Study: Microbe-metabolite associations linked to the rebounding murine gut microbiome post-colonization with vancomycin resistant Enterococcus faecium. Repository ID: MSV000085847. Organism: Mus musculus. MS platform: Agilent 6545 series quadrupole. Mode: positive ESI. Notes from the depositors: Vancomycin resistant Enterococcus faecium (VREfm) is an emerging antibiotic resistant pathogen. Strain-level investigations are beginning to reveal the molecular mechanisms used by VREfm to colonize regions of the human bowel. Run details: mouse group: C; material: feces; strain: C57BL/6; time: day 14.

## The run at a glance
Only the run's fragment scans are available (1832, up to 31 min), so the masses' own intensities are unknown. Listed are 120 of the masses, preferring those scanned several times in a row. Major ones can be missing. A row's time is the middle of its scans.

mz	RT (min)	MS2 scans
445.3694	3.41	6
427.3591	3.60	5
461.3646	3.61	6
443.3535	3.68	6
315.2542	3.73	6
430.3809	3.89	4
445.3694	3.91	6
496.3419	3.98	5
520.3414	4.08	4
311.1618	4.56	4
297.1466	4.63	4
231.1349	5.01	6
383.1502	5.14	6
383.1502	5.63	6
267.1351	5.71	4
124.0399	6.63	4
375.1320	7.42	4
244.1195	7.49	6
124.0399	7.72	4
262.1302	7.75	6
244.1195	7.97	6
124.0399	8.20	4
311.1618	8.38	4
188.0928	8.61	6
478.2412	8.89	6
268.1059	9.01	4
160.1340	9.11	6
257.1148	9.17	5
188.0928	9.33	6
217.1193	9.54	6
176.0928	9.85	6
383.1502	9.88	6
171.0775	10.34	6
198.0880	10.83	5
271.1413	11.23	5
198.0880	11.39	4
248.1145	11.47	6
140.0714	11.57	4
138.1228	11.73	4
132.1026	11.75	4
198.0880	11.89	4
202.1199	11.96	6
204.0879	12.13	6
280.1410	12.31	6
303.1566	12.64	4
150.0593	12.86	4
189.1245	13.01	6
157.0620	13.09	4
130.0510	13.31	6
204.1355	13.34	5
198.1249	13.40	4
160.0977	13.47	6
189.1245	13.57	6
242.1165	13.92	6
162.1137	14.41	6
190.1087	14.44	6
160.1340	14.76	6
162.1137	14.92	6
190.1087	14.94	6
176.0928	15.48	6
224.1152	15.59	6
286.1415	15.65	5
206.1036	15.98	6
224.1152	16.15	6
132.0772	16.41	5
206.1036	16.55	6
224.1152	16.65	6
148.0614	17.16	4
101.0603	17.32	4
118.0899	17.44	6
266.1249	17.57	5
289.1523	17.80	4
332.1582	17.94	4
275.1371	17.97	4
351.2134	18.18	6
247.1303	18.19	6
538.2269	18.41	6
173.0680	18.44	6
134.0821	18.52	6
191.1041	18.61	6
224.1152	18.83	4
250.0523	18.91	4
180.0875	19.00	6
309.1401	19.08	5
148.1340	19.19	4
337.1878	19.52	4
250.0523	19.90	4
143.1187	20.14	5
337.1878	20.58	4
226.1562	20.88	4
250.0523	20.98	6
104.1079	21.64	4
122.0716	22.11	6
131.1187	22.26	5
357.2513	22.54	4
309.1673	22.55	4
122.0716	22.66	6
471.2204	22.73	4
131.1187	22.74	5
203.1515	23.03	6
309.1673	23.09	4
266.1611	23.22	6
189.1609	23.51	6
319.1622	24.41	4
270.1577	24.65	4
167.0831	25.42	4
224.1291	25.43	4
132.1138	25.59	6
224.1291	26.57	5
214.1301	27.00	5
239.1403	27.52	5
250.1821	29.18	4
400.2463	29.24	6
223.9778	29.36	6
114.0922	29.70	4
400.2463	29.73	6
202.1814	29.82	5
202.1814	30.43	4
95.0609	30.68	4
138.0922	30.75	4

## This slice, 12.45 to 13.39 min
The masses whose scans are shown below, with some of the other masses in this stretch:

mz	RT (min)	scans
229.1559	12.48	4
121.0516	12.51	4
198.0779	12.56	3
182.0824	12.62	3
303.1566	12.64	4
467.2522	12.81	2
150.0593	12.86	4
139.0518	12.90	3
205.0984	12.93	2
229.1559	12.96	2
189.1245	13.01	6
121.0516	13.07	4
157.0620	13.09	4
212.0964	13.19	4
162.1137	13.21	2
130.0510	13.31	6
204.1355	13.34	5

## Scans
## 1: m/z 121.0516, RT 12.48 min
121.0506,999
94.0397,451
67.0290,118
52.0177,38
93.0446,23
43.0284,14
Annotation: Neutral formula C5H4N4 ([M+H]+); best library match Purine, SMILES c1ncc2nc[nH]c2n1. A positional isomer or stereoisomer could give the same spectrum. (Imidazopyrimidines).
Peak formulas, by exact mass:
121.0506 precursor
94.0397 C4H4N3+ (HCN lost)
67.0290 C3H3N2+ (C2H2N2 lost)
52.0177 C3H2N+ (C2H3N3 lost)

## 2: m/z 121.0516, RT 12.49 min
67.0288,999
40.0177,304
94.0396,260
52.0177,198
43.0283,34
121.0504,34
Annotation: C5H4N4, seen as [M+H]+. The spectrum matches Purine, c1ncc2nc[nH]c2n1 (MSI level 2). No standard was run, so an isomer is possible. Class: Organoheterocyclic compounds > Imidazopyrimidines.
Peak formulas, by exact mass:
121.0504 precursor
94.0396 C4H4N3+ (HCN lost)
67.0288 C3H3N2+ (C2H2N2 lost)
52.0177 C3H2N+ (C2H3N3 lost)
40.0177 C2H2N+ (C3H3N3 lost)

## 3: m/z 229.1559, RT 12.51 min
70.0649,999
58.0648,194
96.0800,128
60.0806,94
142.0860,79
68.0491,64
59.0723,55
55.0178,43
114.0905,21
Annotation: Composition C11H21N2O3+; not identified further. Estimated probability 0.99. Likely class: Carboxylic acids and derivatives.
Peak formulas, by exact mass:
142.0860 C7H12NO2+ (C4H9NO lost)
96.0800 C6H10N+
70.0649 C4H8N+
68.0491 C4H6N+
60.0806 C3H10N+
58.0648 C3H8N+
55.0178 C3H3O+

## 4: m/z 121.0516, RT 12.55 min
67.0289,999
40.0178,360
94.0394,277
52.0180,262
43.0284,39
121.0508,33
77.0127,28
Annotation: Neutral formula C5H4N4 ([M+H]+); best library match Purine, SMILES c1ncc2nc[nH]c2n1. Class: Organoheterocyclic compounds / Imidazopyrimidines.
Peak formulas, by exact mass:
121.0508 precursor
94.0394 C4H4N3+ (HCN lost)
67.0289 C3H3N2+ (C2H2N2 lost)
52.0180 C3H2N+ (C2H3N3 lost)
40.0178 C2H2N+ (C3H3N3 lost)

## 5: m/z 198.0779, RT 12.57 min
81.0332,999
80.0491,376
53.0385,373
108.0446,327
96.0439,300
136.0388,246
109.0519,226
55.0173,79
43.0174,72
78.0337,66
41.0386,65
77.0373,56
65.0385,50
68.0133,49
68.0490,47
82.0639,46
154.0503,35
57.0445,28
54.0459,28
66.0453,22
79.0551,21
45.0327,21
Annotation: Composition C9H12NO4+; not identified further. Estimated probability 0.94.
Structure candidates for C9H11NO4 [M+H]+, most likely first:
alapyridaine, CC(C(=O)[O-])[n+]1cc(O)ccc1CO 13%
CC(O)C(C(=O)O)n1ccc(=O)cc1 (in silico) 4%
other 83%
Peak formulas, by exact mass:
136.0388 C7H6NO2+ (C2H6O2 lost)
109.0519 C6H7NO+•
108.0446 C6H6NO+ (C3H6O3 lost)
96.0439 C5H6NO+
81.0332 C5H5O+
80.0491 C5H6N+
78.0337 C5H4N+
68.0490 C4H6N+
68.0133 C3H2NO+
65.0385 C5H5+
55.0173 C3H3O+
53.0385 C4H5+
43.0174 C2H3O+
41.0386 C3H5+

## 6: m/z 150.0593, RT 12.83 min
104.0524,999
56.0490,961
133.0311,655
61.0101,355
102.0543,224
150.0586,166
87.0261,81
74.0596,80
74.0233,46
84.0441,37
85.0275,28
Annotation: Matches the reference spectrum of Methionine. Formula C5H11NO2S, ion [M+H]+, structure CSCCC(N)C(=O)O. Regioisomers cannot be ruled out by MS2. Belongs to Carboxylic acids and derivatives.
Peak formulas, by exact mass:
150.0586 precursor
133.0311 C5H9O2S+ (NH3 lost)
104.0524 C4H10NS+ (CH2O2 lost)
102.0543 C4H8NO2+ (CH4S lost)
87.0261 C4H7S+ (CH5NO2 lost)
85.0275 C4H5O2+
84.0441 C4H6NO+
74.0596 C3H8NO+ (C2H4OS lost)
74.0233 C2H4NO2+ (C3H8S lost)
61.0101 C2H5S+ (C3H7NO2 lost)
56.0490 C3H6N+ (C2H6O2S lost)

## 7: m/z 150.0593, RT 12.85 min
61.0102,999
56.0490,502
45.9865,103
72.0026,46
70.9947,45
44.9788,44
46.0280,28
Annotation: C5H11NO2S, seen as [M+H]+. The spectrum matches Methionine, CSCCC(N)C(=O)O (MSI level 2). Belongs to Organic acids and derivatives > Carboxylic acids and derivatives.
Peak formulas, by exact mass:
61.0102 C2H5S+ (C3H7NO2 lost)
56.0490 C3H6N+ (C2H6O2S lost)
46.0280 CH4NO+
44.9788 CHS+

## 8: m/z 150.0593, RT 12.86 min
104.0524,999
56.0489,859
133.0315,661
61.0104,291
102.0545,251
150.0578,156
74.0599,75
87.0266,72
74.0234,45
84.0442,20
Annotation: Putatively Methionine (C5H11NO2S, [M+H]+): CSCCC(N)C(=O)O. Class: Carboxylic acids and derivatives.
Peak formulas, by exact mass:
150.0578 precursor
133.0315 C5H9O2S+ (NH3 lost)
104.0524 C4H10NS+ (CH2O2 lost)
102.0545 C4H8NO2+ (CH4S lost)
87.0266 C4H7S+ (CH5NO2 lost)
84.0442 C4H6NO+
74.0599 C3H8NO+ (C2H4OS lost)
74.0234 C2H4NO2+ (C3H8S lost)
61.0104 C2H5S+ (C3H7NO2 lost)
56.0489 C3H6N+ (C2H6O2S lost)

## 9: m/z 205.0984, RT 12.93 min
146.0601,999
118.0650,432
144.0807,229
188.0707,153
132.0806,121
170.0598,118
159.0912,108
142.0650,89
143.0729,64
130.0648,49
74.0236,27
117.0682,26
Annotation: Level 2: Tryptophan | C11H12N2O2 | [M+H]+ | NC(Cc1c[nH]c2ccccc12)C(=O)O. Class: Organoheterocyclic compounds > Indoles and derivatives.
Peak formulas, by exact mass:
188.0707 C11H10NO2+ (NH3 lost)
170.0598 C11H8NO+ (H2O + NH3 lost)
159.0912 C10H11N2+ tryptophan immonium
146.0601 C9H8NO+ (C2H5NO lost)
144.0807 C10H10N+ (CH3NO2 lost)
142.0650 C10H8N+ (CH5NO2 lost)
132.0806 C9H10N+ (C2H3NO2 lost)
130.0648 C9H8N+ indolylmethyl (quinolinium)
118.0650 C8H8N+ (C3H5NO2 lost)
74.0236 C2H4NO2+

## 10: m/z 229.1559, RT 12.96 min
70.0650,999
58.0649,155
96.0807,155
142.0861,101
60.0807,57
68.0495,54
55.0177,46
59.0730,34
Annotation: Composition C11H21N2O3+; not identified further. Estimated probability 0.99. Likely class: Carboxylic acids and derivatives.
Peak formulas, by exact mass:
142.0861 C7H12NO2+ (C4H9NO lost)
96.0807 C6H10N+
70.0650 C4H8N+
68.0495 C4H6N+
60.0807 C3H10N+
58.0649 C3H8N+
55.0177 C3H3O+

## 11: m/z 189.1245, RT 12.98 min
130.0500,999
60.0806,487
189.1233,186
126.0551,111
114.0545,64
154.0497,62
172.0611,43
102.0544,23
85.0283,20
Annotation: Composition C8H17N2O3+; not identified further. Estimated probability 1.00.
Structure candidates for C8H16N2O3 [M+H]+, most likely first:
DIBOA tetrahexose, C[N+](C)(C)C(CCC(N)=O)C(=O)[O-] 23%
(3-carboxy-2-formamidopropyl)-trimethylazanium, C[N+](C)(C)CC(CC(=O)[O-])NC=O 4%
other 73%
Peak formulas, by exact mass:
189.1233 precursor
130.0500 C5H8NO3+ (C3H9N lost)
126.0551 C6H8NO2+
114.0545 C5H8NO2+ (C3H9NO lost)
60.0806 C3H10N+

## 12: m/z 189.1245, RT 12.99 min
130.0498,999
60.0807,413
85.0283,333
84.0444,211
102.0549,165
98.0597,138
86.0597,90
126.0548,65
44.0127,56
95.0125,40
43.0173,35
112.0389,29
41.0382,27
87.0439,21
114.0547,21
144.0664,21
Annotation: Composition C8H17N2O3+; not identified further. Estimated probability 1.00.
Peak formulas, by exact mass:
130.0498 C5H8NO3+ (C3H9N lost)
126.0548 C6H8NO2+
102.0549 C4H8NO2+ (C4H9NO lost)
98.0597 C5H8NO+ (C3H9NO2 lost)
86.0597 C4H8NO+
85.0283 C4H5O2+
84.0444 C4H6NO+
60.0807 C3H10N+
44.0127 CH2NO+

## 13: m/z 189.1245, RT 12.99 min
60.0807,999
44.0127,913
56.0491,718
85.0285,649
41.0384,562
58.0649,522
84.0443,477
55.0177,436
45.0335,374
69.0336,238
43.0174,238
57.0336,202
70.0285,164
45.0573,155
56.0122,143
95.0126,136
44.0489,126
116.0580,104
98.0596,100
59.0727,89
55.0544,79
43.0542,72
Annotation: Composition C8H17N2O3+; not identified further. Estimated probability 1.00. Likely class: Carboxylic acids and derivatives.
Structure candidates, most likely first:
DIBOA tetrahexose, C[N+](C)(C)C(CCC(N)=O)C(=O)[O-] as [M]+ 9%
C[N+](C)(C)CC(CC(N)=O)C(=O)O as [M]+ (in silico) 5%
other 86%
Peak formulas, by exact mass:
98.0596 C5H8NO+ (C3H9NO2 lost)
95.0126 C5H3O2+
85.0285 C4H5O2+
84.0443 C4H6NO+
70.0285 C3H4NO+
69.0336 C4H5O+
60.0807 C3H10N+
58.0649 C3H8N+
57.0336 C3H5O+
56.0491 C3H6N+
56.0122 C2H2NO+
55.0544 C4H7+
55.0177 C3H3O+
45.0335 C2H5O+
44.0489 C2H6N+
44.0127 CH2NO+
43.0542 C3H7+
43.0174 C2H3O+
41.0384 C3H5+

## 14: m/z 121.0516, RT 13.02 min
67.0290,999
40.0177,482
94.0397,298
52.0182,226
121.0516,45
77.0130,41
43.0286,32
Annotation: [M+H]+, C5H4N4, c1ncc2nc[nH]c2n1, Purine [level 2]. Class: Organoheterocyclic compounds / Imidazopyrimidines.
Peak formulas, by exact mass:
121.0516 precursor
94.0397 C4H4N3+ (HCN lost)
67.0290 C3H3N2+ (C2H2N2 lost)
52.0182 C3H2N+ (C2H3N3 lost)
40.0177 C2H2N+ (C3H3N3 lost)

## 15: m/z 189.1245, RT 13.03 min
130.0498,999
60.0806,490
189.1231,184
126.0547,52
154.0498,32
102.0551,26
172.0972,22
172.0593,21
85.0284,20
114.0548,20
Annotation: Composition C8H17N2O3+; not identified further. Estimated probability 1.00.
Structure candidates for C8H16N2O3 [M+H]+, most likely first:
DIBOA tetrahexose, C[N+](C)(C)C(CCC(N)=O)C(=O)[O-] 23%
(3-carboxy-2-formamidopropyl)-trimethylazanium, C[N+](C)(C)CC(CC(=O)[O-])NC=O 4%
other 73%
Peak formulas, by exact mass:
189.1231 precursor
130.0498 C5H8NO3+ (C3H9N lost)
126.0547 C6H8NO2+
60.0806 C3H10N+

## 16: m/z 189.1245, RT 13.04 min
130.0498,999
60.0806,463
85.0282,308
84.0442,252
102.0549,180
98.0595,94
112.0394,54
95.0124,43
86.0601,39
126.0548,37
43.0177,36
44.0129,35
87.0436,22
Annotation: Composition C8H17N2O3+; not identified further. Estimated probability 1.00.
Peak formulas, by exact mass:
130.0498 C5H8NO3+ (C3H9N lost)
112.0394 C5H6NO2+
102.0549 C4H8NO2+ (C4H9NO lost)
98.0595 C5H8NO+ (C3H9NO2 lost)
95.0124 C5H3O2+
85.0282 C4H5O2+
84.0442 C4H6NO+
60.0806 C3H10N+

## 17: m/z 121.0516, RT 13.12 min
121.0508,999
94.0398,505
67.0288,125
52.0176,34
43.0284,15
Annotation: Neutral formula C5H4N4 ([M+H]+); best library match Purine, SMILES c1ncc2nc[nH]c2n1. Regioisomers cannot be ruled out by MS2. Compound class: Organoheterocyclic compounds / Imidazopyrimidines.
Peak formulas, by exact mass:
121.0508 precursor
94.0398 C4H4N3+ (HCN lost)
67.0288 C3H3N2+ (C2H2N2 lost)
52.0176 C3H2N+ (C2H3N3 lost)

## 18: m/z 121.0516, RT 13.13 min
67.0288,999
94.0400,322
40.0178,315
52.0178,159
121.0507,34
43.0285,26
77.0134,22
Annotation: [M+H]+ of Purine (C5H4N4); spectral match. c1ncc2nc[nH]c2n1 Isomers are not excluded. Belongs to Imidazopyrimidines.
Peak formulas, by exact mass:
121.0507 precursor
94.0400 C4H4N3+ (HCN lost)
67.0288 C3H3N2+ (C2H2N2 lost)
52.0178 C3H2N+ (C2H3N3 lost)
40.0178 C2H2N+ (C3H3N3 lost)

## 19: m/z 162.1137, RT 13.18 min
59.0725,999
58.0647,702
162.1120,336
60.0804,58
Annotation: Composition C7H16NO3+; not identified further. Estimated probability 1.00.
Peak formulas, by exact mass:
162.1120 precursor
60.0804 C3H10N+
58.0647 C3H8N+

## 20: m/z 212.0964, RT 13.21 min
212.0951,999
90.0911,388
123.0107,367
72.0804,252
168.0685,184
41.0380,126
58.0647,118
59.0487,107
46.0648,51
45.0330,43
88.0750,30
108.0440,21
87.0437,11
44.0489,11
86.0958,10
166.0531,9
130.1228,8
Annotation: Composition C7H18NO4S+; not identified further. Estimated probability 1.00. Likely class: Organic sulfonic acids and derivatives.
Peak formulas, by exact mass:
212.0951 precursor
168.0685 C5H14NO3S+ (C2H4O lost)
123.0107 C3H7O3S+ (C4H11NO lost)
108.0440 C6H6NO+
90.0911 C4H12NO+
88.0750 C4H10NO+
72.0804 C4H10N+
59.0487 C3H7O+
58.0647 C3H8N+
46.0648 C2H8N+
45.0330 C2H5O+
41.0380 C3H5+

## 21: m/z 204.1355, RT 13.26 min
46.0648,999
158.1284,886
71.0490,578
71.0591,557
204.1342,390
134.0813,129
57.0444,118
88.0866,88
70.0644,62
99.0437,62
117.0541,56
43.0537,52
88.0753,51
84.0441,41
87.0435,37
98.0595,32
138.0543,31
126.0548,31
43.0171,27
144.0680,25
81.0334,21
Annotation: C8H18N3O3+; most likely C8H17N3O3 as [M+H]+. No structure assigned. Estimated probability 0.99.
Peak formulas, by exact mass:
204.1342 precursor
158.1284 C7H16N3O+ (CH2O2 lost)
134.0813 C5H12NO3+ (C3H6N2 lost)
117.0541 C5H9O3+ (C3H9N3 lost)
99.0437 C5H7O2+
88.0866 C3H10N3+
88.0753 C4H10NO+
84.0441 C4H6NO+
71.0490 C4H7O+
70.0644 C4H8N+
57.0444 C2H5N2+
46.0648 C2H8N+
43.0537 C3H7+

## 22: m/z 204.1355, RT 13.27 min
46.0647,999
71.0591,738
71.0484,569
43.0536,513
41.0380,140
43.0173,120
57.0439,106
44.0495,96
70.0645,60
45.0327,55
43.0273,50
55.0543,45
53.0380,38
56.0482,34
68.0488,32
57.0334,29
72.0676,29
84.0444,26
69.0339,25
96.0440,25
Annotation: C8H18N3O3+; most likely C8H17N3O3 as [M+H]+. No structure assigned. Estimated probability 0.99. Likely class: Carboxylic acids and derivatives.
Peak formulas, by exact mass:
71.0484 C4H7O+
70.0645 C4H8N+
57.0439 C2H5N2+
55.0543 C4H7+
46.0647 C2H8N+
45.0327 C2H5O+
44.0495 C2H6N+
43.0536 C3H7+
43.0173 C2H3O+
41.0380 C3H5+

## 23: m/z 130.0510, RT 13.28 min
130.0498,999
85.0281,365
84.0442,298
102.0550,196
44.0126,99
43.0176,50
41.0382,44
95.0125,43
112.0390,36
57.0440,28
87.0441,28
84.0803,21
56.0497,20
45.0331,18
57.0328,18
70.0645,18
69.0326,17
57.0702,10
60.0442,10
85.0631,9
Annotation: Composition C5H8NO3+; not identified further. Estimated probability 0.99.
Peak formulas, by exact mass:
130.0498 precursor
112.0390 C5H6NO2+ (H2O lost)
102.0550 C4H8NO2+ (CO lost)
95.0125 C5H3O2+ (H2O + NH3 lost)
87.0441 C4H7O2+ (HNCO lost)
85.0281 C4H5O2+ (CH3NO lost)
84.0442 C4H6NO+ (CH2O2 lost)
69.0326 C4H5O+ (CH3NO2 lost)
57.0328 C3H5O+ (C2H3NO2 lost)
56.0497 C3H6N+ (C2H2O3 lost)
45.0331 C2H5O+ (C3H3NO2 lost)
44.0126 CH2NO+ (C4H6O2 lost)
43.0176 C2H3O+ (C3H5NO2 lost)
41.0382 C3H5+ (C2H3NO3 lost)

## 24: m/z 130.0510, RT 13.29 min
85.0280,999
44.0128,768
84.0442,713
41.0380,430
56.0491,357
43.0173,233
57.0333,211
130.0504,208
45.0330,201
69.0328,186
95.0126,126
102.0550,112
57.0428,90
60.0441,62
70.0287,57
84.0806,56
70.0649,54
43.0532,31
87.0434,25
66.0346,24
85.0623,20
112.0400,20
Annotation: Composition C5H8NO3+; not identified further. Estimated probability 0.99.
Peak formulas, by exact mass:
102.0550 C4H8NO2+ (CO lost)
95.0126 C5H3O2+ (H2O + NH3 lost)
85.0280 C4H5O2+ (CH3NO lost)
84.0442 C4H6NO+ (CH2O2 lost)
70.0287 C3H4NO+ (C2H4O2 lost)
69.0328 C4H5O+ (CH3NO2 lost)
60.0441 C2H6NO+ (C3H2O2 lost)
57.0333 C3H5O+ (C2H3NO2 lost)
56.0491 C3H6N+ (C2H2O3 lost)
45.0330 C2H5O+ (C3H3NO2 lost)
44.0128 CH2NO+ (C4H6O2 lost)
43.0173 C2H3O+ (C3H5NO2 lost)
41.0380 C3H5+ (C2H3NO3 lost)

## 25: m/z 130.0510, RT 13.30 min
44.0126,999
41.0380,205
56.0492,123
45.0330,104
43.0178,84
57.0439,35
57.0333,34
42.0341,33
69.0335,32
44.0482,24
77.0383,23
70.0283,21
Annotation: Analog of 4-acetamidobutanoate (CC(=O)NCCCC(=O)O); mass difference -16.0313, -CH4. (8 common, 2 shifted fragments) Ion C5H8NO3+, neutral C5H7NO3. The scaffold is a hypothesis.
Peak formulas, by exact mass:
70.0283 C3H4NO+ (C2H4O2 lost)
69.0335 C4H5O+ (CH3NO2 lost)
45.0330 C2H5O+ (C3H3NO2 lost)
44.0126 CH2NO+ (C4H6O2 lost)
43.0178 C2H3O+ (C3H5NO2 lost)
42.0341 C2H4N+ (C3H4O3 lost)
41.0380 C3H5+ (C2H3NO3 lost)

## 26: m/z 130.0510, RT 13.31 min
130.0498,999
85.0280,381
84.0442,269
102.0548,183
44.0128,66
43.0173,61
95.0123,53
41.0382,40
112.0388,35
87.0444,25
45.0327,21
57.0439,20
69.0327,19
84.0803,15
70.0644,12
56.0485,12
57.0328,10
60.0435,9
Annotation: Composition C5H8NO3+; not identified further. Estimated probability 0.99.
Peak formulas, by exact mass:
130.0498 precursor
112.0388 C5H6NO2+ (H2O lost)
102.0548 C4H8NO2+ (CO lost)
95.0123 C5H3O2+ (H2O + NH3 lost)
87.0444 C4H7O2+ (HNCO lost)
85.0280 C4H5O2+ (CH3NO lost)
84.0442 C4H6NO+ (CH2O2 lost)
69.0327 C4H5O+ (CH3NO2 lost)
45.0327 C2H5O+ (C3H3NO2 lost)
44.0128 CH2NO+ (C4H6O2 lost)
43.0173 C2H3O+ (C3H5NO2 lost)
41.0382 C3H5+ (C2H3NO3 lost)

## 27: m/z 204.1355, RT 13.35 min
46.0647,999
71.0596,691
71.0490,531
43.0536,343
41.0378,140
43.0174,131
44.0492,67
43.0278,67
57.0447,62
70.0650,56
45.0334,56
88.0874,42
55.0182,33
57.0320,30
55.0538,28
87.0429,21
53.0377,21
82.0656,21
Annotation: C8H18N3O3+; most likely C8H17N3O3 as [M+H]+. No structure assigned. Estimated probability 0.98. Likely class: Carboxylic acids and derivatives.
Peak formulas, by exact mass:
88.0874 C3H10N3+
71.0596 C3H7N2+
71.0490 C4H7O+
70.0650 C4H8N+
57.0447 C2H5N2+
46.0647 C2H8N+
45.0334 C2H5O+
44.0492 C2H6N+
43.0536 C3H7+
43.0174 C2H3O+
41.0378 C3H5+

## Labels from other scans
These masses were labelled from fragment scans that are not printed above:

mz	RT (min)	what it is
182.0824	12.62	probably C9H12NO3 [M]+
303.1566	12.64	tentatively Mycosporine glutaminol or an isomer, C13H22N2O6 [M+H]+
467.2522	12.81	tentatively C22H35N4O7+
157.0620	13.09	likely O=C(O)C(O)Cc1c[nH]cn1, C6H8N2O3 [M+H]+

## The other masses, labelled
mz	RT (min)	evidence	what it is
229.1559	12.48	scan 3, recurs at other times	C11H21N2O3+ (perhaps background, or a peak's tail)
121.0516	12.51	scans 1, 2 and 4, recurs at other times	putatively Purine, C5H4N4 [M+H]+ (perhaps background, or a peak's tail)
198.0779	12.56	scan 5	C9H12NO4+
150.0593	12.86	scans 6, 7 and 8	putatively Methionine, C5H11NO2S [M+H]+
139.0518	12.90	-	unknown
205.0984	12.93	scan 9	putatively Tryptophan, C11H12N2O2 [M+H]+
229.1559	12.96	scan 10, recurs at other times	C11H21N2O3+ (perhaps background, or a peak's tail)
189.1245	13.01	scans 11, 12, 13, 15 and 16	C8H17N2O3+
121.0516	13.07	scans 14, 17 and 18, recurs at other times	putatively Purine, C5H4N4 [M+H]+ (perhaps background, or a peak's tail)
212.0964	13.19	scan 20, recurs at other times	C7H18NO4S+ (perhaps background, or a peak's tail)
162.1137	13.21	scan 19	C7H16NO3+
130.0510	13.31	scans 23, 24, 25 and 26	C5H8NO3+
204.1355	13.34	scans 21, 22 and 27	probably C8H17N3O3 [M+H]+